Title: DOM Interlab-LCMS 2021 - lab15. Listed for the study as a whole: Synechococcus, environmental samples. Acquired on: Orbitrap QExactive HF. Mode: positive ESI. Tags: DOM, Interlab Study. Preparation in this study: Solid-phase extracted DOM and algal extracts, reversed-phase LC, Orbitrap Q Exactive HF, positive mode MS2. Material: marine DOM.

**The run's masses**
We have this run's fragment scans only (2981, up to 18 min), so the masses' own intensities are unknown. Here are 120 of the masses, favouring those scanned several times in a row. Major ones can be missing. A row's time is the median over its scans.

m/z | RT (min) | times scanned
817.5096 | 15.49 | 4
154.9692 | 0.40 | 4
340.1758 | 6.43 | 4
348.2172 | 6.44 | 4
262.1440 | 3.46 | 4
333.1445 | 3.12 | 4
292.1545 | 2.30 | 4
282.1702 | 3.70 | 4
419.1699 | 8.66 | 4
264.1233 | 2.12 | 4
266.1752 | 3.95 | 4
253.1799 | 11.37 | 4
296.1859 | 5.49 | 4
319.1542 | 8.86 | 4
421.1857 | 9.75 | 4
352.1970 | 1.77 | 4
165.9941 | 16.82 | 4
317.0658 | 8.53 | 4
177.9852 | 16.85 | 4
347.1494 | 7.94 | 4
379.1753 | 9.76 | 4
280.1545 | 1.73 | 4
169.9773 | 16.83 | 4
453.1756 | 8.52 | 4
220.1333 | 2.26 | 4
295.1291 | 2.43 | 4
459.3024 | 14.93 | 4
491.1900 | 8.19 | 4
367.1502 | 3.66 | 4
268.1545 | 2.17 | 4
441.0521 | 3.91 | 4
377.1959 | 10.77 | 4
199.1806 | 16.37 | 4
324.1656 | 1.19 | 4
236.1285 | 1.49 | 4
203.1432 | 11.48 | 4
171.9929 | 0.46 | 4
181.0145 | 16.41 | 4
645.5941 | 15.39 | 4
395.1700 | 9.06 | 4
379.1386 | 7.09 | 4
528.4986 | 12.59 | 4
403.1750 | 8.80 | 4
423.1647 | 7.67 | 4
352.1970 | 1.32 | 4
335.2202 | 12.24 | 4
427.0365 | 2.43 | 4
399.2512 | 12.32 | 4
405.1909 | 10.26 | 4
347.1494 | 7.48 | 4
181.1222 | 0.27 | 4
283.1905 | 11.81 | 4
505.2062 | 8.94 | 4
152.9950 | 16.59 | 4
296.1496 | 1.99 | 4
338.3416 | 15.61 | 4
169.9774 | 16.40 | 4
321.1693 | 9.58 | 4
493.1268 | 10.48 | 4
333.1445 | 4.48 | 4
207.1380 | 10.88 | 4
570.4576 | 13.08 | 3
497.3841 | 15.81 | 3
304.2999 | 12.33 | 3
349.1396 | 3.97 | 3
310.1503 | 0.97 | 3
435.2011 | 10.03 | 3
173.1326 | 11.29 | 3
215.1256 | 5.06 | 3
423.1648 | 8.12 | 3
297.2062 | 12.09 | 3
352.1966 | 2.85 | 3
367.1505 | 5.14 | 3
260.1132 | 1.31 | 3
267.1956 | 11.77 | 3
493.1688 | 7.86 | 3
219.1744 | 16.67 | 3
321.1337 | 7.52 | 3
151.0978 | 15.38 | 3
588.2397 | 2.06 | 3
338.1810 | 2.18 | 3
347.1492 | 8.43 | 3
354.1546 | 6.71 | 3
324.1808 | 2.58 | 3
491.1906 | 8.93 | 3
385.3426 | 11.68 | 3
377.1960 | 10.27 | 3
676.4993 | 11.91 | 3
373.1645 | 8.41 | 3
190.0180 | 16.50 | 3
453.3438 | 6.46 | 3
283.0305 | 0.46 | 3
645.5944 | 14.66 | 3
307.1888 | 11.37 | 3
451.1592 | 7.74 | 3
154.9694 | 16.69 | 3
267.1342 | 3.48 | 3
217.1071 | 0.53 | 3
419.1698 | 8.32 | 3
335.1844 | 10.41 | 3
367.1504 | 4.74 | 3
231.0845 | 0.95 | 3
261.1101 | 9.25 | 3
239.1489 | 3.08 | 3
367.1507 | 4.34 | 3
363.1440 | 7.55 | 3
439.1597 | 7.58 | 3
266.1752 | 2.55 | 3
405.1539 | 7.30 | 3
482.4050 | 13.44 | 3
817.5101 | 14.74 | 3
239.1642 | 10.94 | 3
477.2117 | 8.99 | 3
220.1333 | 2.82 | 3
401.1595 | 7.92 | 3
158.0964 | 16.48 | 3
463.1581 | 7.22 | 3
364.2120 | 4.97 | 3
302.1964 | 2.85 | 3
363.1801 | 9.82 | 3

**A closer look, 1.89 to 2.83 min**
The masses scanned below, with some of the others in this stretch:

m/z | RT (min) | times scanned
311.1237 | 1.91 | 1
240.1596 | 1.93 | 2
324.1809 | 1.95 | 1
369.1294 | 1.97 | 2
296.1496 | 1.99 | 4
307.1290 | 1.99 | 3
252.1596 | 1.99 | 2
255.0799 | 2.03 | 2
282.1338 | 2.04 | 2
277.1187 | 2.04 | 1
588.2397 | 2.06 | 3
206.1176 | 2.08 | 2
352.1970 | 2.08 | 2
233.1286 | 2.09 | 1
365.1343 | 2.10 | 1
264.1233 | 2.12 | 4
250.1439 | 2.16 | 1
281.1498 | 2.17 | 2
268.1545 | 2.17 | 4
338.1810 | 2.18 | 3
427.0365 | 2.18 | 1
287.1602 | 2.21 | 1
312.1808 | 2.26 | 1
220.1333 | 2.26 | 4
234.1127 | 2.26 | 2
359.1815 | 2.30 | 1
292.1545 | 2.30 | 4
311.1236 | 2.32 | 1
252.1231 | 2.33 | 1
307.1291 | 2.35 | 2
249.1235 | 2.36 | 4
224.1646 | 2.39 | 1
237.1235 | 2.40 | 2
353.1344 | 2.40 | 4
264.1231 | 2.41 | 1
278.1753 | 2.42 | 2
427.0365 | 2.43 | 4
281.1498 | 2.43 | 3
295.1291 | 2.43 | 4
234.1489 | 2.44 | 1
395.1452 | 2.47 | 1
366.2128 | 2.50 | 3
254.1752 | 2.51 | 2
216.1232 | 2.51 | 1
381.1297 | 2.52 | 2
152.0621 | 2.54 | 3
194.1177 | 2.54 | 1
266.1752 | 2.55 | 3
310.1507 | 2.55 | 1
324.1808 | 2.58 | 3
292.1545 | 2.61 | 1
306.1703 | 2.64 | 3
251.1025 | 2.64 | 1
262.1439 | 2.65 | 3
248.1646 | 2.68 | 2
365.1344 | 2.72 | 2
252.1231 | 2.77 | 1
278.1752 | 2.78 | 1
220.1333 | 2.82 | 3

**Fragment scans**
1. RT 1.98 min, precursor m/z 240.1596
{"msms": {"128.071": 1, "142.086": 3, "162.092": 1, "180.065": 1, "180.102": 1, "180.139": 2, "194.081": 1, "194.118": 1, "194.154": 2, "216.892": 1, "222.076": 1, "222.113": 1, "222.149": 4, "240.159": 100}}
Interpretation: Likely formula C13H21NO3 ([M+H]+, ion C13H22NO3+). Confidence 0.73.
Peak formulas, by exact mass:
  128.071 C6H10NO2+
  142.086 C7H12NO2+
  162.092 C10H12NO+
  180.102 C10H14NO2+
  180.139 C11H18NO+
  194.118 C11H16NO2+
  194.154 C12H20NO+
  222.149 C13H20NO2+
  240.159 precursor

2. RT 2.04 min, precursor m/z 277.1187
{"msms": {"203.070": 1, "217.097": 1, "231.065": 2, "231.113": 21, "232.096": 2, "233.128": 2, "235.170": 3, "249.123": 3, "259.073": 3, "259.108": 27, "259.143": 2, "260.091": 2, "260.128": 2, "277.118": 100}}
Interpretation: Composition C14H17N2O4+; not identified further. Confidence 1.00.
Peak formulas, by exact mass:
  231.113 C13H15N2O2+
  249.123 C13H17N2O3+
  259.108 C14H15N2O3+
  277.118 precursor

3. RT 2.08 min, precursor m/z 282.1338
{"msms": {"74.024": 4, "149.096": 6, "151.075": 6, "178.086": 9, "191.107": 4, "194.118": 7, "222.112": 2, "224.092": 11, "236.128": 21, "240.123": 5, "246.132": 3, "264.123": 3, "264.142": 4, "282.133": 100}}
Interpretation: Likely formula C14H19NO5 ([M+H]+, ion C14H20NO5+). Confidence 0.94. Likely class: Carboxylic acids and derivatives.
Peak formulas, by exact mass:
  74.024 C2H4NO2+
  149.096 C10H13O+
  151.075 C9H11O2+
  178.086 C10H12NO2+
  191.107 C12H15O2+
  194.118 C11H16NO2+
  222.112 C12H16NO3+
  224.092 C11H14NO4+
  236.128 C13H18NO3+
  240.123 C12H18NO4+
  264.123 C14H18NO4+
  282.133 precursor
Ranked candidates for C14H19NO5 [M+H]+:
  CC(=O)C=CC=C(C)C1CNC(C(=O)O)C1CC(=O)O (in silico) (22%)
  not listed (78%)

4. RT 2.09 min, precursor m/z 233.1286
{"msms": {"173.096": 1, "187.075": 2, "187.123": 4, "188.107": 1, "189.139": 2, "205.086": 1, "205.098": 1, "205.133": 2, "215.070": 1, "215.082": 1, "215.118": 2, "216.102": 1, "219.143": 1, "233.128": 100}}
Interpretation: Likely formula C13H16N2O2 ([M+H]+, ion C13H17N2O2+). Confidence 0.78.
Peak formulas, by exact mass:
  173.096 C12H13O+
  187.075 C12H11O2+
  187.123 C12H15N2+
  188.107 C12H14NO+
  189.139 C12H17N2+
  205.098 C11H13N2O2+
  205.133 C12H17N2O+
  215.118 C13H15N2O+
  216.102 C13H14NO2+
  233.128 precursor

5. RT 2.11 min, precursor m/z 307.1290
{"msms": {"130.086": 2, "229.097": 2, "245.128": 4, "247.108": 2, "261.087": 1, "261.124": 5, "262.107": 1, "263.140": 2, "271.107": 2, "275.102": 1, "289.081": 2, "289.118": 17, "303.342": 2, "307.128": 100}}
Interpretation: Composition C15H19N2O5+; not identified further. Confidence 0.99.
Peak formulas, by exact mass:
  130.086 C6H12NO2+
  247.108 C13H15N2O3+
  261.087 C13H13N2O4+
  261.124 C14H17N2O3+
  263.140 C14H19N2O3+
  289.118 C15H17N2O4+
  307.128 precursor

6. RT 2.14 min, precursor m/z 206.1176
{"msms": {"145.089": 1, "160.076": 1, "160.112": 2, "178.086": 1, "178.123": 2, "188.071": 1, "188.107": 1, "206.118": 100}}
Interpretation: Composition C12H16NO2+; not identified further. Confidence 1.00.
Peak formulas, by exact mass:
  145.089 C10H11N+•
  160.076 C10H10NO+
  160.112 C11H14N+
  178.086 C10H12NO2+
  178.123 C11H16NO+
  188.107 C12H14NO+
  206.118 precursor

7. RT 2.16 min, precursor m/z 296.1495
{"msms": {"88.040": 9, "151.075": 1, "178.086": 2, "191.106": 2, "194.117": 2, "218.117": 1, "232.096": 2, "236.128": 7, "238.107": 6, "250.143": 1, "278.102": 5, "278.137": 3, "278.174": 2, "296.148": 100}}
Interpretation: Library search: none. Tentative formulas, best first: C15H22NO5+ 0.88. The first would be C15H21NO5 as [M+H]+. If C15H22NO5+: fragment formulas: 238.107 C12H16NO4+, 236.128 C13H18NO3+, 191.106 C12H15O2+, 151.075 C9H11O2+, 88.040 C3H6NO2+.

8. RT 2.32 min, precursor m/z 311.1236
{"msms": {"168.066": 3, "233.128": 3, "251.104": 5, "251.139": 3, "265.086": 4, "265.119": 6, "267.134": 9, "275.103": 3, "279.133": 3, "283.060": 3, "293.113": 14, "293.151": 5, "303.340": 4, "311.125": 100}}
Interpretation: Composition C14H19N2O6+; not identified further. Confidence 0.96.
Peak formulas, by exact mass:
  168.066 C8H10NO3+
  233.128 C13H17N2O2+
  251.104 C12H15N2O4+
  265.119 C13H17N2O4+
  267.134 C13H19N2O4+
  275.103 C14H15N2O4+
  311.125 precursor

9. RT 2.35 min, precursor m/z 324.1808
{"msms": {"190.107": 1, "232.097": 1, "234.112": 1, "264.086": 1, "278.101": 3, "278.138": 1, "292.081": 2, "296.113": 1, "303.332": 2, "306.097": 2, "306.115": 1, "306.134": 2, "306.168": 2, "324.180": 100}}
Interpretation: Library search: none. Formula: undetermined.

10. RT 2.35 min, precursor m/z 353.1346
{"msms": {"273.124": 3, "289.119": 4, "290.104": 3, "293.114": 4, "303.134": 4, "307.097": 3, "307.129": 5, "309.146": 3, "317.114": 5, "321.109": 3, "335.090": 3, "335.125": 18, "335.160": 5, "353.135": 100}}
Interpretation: Composition C16H21N2O7+; not identified further. This scan alone may not settle the call. Confidence 0.93.
Peak formulas, by exact mass:
  273.124 C15H17N2O3+
  289.119 C15H17N2O4+
  290.104 C15H16NO5+
  293.114 C14H17N2O5+
  307.129 C15H19N2O5+
  309.146 C15H21N2O5+
  317.114 C16H17N2O5+
  321.109 C15H17N2O6+
  335.125 C16H19N2O6+
  353.135 precursor

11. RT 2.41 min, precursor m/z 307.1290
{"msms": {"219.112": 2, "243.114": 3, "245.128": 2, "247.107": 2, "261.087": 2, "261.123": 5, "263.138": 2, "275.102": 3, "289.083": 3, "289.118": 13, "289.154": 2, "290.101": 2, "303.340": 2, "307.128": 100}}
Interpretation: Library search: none. Formula: undetermined. Losses from the precursor: CH2O2 to 261.123, CH2O2 + H2O to 243.114.

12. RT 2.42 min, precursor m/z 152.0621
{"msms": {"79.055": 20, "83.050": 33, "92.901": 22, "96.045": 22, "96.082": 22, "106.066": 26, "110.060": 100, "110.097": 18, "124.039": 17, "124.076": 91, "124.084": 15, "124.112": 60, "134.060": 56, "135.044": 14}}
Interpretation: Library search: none. Formula: undetermined.

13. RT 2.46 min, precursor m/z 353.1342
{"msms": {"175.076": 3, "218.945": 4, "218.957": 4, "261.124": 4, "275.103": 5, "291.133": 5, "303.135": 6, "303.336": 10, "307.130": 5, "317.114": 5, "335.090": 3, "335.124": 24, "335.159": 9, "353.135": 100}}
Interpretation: Tentative composition C16H21N2O7+. Confidence 0.84.
Peak formulas, by exact mass:
  175.076 C11H11O2+
  261.124 C14H17N2O3+
  275.103 C14H15N2O4+
  307.130 C15H19N2O5+
  317.114 C16H17N2O5+
  335.124 C16H19N2O6+
  353.135 precursor

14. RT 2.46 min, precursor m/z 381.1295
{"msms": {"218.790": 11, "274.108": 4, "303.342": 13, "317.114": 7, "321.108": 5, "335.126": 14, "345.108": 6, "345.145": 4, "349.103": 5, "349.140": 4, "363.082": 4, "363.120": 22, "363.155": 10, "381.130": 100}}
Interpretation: Tentative composition C17H21N2O8+. Confidence 0.55.
Peak formulas, by exact mass:
  274.108 C15H16NO4+
  317.114 C16H17N2O5+
  335.126 C16H19N2O6+
  345.108 C17H17N2O6+
  349.103 C16H17N2O7+
  363.120 C17H19N2O7+
  381.130 precursor
Ranked candidates for C17H20N2O8 [M+H]+:
  3,5-bis(4-carboxybutanoylamino)benzoic acid, O=C(O)CCCC(=O)Nc1cc(NC(=O)CCCC(=O)O)cc(C(=O)O)c1 (13%)
  not listed (87%)

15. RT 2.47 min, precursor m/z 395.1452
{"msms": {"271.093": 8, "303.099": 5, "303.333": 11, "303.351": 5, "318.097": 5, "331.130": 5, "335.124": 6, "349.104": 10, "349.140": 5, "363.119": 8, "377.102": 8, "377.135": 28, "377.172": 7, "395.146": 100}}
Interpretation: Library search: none. Formula: undetermined. Losses from the precursor: H2O to 377.135, CH2O2 to 349.140, C2H6O to 349.104, C2H4O2 to 335.124.

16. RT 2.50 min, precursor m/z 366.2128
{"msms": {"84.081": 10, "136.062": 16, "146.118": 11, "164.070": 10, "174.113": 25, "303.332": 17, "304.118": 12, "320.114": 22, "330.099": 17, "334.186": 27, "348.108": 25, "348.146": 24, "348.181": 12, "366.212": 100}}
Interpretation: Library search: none. Formula: undetermined. Fragments with one fitting formula: 84.081 C5H10N+. Possible markers: 84.081 (lysine or pipecolate immonium).

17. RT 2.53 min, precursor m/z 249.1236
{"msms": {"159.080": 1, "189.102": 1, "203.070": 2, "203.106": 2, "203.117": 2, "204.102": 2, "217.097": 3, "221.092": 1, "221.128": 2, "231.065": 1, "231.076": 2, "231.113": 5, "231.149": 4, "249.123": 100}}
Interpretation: Tentative composition C13H17N2O3+.

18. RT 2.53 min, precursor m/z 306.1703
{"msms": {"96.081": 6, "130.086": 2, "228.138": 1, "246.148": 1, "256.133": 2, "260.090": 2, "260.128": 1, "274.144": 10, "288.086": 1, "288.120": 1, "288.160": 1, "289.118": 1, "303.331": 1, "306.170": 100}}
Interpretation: Likely formula C17H23NO4 ([M+H]+, ion C17H24NO4+). Confidence 0.76.
Peak formulas, by exact mass:
  96.081 C6H10N+
  130.086 C6H12NO2+
  256.133 C16H18NO2+
  274.144 C16H20NO3+
  288.160 C17H22NO3+
  306.170 precursor
Ranked candidates for C17H23NO4 [M+H]+:
  COC1CC=C2CCN3CCCC4(O)COC(=O)C=C4C23C1 (18%)
  not listed (82%)

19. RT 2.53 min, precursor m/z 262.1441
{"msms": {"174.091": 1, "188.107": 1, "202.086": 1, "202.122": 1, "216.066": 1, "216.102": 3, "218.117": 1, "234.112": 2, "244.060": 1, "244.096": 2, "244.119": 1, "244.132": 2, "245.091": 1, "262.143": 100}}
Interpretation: Tentative composition C15H20NO3+. The call may need more than this one scan.

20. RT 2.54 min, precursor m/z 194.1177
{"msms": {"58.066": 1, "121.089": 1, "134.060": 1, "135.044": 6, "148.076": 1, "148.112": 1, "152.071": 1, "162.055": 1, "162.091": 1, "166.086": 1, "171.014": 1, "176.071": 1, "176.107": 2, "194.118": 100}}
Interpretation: Composition C11H16NO2+; not identified further. This scan alone may not settle the call. Confidence 0.96.
Peak formulas, by exact mass:
  58.066 C3H8N+
  121.089 C8H11N+•
  134.060 C8H8NO+
  135.044 C8H7O2+
  148.076 C9H10NO+
  148.112 C10H14N+
  152.071 C8H10NO2+
  162.091 C10H12NO+
  166.086 C9H12NO2+
  176.107 C11H14NO+
  194.118 precursor

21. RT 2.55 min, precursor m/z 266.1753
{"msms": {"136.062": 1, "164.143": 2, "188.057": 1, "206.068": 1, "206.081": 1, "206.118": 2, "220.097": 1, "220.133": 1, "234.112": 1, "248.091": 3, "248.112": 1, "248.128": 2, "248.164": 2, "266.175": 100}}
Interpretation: Composition C15H24NO3+; not identified further.

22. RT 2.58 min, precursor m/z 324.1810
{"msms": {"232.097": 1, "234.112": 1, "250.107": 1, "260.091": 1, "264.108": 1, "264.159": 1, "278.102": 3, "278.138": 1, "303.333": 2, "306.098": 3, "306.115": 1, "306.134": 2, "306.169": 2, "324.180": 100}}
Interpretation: Tentative composition C17H26NO5+.

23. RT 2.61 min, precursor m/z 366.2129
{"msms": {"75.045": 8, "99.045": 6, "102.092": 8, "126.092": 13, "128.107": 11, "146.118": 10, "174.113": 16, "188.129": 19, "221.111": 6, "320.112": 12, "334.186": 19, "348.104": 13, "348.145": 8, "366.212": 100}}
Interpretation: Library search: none. Tentative formulas, best first: C16H32NO8+ 0.42. Fragments with one fitting formula: 102.092 C5H12NO+, 99.045 C5H7O2+, 75.045 C3H7O2+.

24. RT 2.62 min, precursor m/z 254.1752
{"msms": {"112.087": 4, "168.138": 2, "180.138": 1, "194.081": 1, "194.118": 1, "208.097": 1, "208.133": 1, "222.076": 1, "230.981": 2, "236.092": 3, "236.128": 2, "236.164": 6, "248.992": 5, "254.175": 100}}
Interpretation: Tentative composition C14H24NO3+. The call may need more than this one scan.

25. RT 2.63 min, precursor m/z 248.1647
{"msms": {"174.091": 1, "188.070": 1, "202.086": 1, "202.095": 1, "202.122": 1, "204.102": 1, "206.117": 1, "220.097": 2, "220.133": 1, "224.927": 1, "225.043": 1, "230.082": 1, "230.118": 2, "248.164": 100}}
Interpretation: Composition C15H22NO2+; not identified further. This ion alone may not settle the call.

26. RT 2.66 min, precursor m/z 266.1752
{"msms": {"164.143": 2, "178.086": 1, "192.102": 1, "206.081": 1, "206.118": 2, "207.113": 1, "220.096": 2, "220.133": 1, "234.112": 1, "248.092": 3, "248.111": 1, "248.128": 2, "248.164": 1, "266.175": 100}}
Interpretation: Composition C15H24NO3+; not identified further.

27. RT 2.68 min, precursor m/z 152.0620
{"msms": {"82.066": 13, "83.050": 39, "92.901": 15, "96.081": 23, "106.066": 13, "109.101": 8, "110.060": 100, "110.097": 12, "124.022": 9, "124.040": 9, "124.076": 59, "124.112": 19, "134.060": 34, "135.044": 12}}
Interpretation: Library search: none. Formula: undetermined.

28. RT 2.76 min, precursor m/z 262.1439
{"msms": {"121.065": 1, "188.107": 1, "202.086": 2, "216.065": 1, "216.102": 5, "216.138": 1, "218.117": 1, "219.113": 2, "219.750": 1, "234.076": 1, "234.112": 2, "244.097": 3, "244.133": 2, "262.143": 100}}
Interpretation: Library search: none. Formula: undetermined. Losses from the precursor: CH2O2 to 216.138, C2H6O to 216.102.

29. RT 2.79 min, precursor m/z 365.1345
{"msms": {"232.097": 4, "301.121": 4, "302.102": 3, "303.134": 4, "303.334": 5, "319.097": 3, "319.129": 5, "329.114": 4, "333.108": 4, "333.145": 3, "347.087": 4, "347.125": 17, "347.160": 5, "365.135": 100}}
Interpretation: Tentative composition C17H21N2O7+. Confidence 0.58.
Peak formulas, by exact mass:
  232.097 C13H14NO3+
  301.121 C16H17N2O4+
  302.102 C16H16NO5+
  303.134 C16H19N2O4+
  319.129 C16H19N2O5+
  329.114 C17H17N2O5+
  333.108 C16H17N2O6+
  347.125 C17H19N2O6+
  365.135 precursor

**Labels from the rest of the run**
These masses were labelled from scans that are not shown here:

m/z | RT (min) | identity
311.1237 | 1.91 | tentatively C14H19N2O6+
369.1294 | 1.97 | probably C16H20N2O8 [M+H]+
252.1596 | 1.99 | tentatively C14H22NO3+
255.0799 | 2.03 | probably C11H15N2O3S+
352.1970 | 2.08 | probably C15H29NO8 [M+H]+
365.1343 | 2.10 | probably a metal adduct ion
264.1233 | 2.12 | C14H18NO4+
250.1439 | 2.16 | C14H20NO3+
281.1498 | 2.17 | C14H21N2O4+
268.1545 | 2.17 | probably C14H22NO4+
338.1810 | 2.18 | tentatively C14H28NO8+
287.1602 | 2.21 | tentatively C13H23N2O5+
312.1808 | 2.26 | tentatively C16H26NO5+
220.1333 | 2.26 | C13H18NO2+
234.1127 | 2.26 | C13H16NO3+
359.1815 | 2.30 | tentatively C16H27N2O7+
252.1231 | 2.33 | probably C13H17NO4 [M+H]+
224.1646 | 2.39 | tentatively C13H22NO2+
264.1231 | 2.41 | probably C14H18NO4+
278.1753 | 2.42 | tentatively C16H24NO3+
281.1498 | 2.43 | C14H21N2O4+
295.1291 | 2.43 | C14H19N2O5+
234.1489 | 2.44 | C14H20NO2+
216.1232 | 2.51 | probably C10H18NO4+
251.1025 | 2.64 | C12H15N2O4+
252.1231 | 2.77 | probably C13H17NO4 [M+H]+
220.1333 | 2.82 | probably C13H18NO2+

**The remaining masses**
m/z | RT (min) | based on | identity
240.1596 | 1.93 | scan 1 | probably C13H21NO3 [M+H]+
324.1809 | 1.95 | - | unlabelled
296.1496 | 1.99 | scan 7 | unlabelled
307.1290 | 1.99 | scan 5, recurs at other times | C15H19N2O5+ (perhaps background, or a peak's tail)
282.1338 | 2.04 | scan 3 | probably C14H19NO5 [M+H]+
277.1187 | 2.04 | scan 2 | C14H17N2O4+
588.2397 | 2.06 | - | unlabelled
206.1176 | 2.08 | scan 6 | C12H16NO2+
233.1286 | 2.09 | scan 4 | probably C13H16N2O2 [M+H]+
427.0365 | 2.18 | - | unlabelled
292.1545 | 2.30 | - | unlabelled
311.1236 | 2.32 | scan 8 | C14H19N2O6+
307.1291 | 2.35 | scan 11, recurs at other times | unlabelled (perhaps background, or a peak's tail)
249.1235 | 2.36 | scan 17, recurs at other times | tentatively C13H17N2O3+ (perhaps background, or a peak's tail)
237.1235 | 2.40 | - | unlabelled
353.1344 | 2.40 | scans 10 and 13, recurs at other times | probably C16H21N2O7+ (perhaps background, or a peak's tail)
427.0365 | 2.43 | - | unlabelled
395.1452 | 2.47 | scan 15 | unlabelled
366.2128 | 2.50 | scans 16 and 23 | unlabelled
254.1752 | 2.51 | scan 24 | tentatively C14H24NO3+
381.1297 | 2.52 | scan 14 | tentatively C17H21N2O8+
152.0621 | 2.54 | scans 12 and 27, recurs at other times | unlabelled (perhaps background, or a peak's tail)
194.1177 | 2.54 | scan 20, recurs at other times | probably C11H16NO2+ (perhaps background, or a peak's tail)
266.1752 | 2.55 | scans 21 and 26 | probably C15H24NO3+
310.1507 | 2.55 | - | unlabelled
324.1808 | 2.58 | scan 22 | tentatively C17H26NO5+
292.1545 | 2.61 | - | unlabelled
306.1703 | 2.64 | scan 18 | probably C17H23NO4 [M+H]+
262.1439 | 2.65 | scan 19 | tentatively C15H20NO3+
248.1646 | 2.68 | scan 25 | probably C15H22NO2+
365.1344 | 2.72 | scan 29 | tentatively C17H21N2O7+
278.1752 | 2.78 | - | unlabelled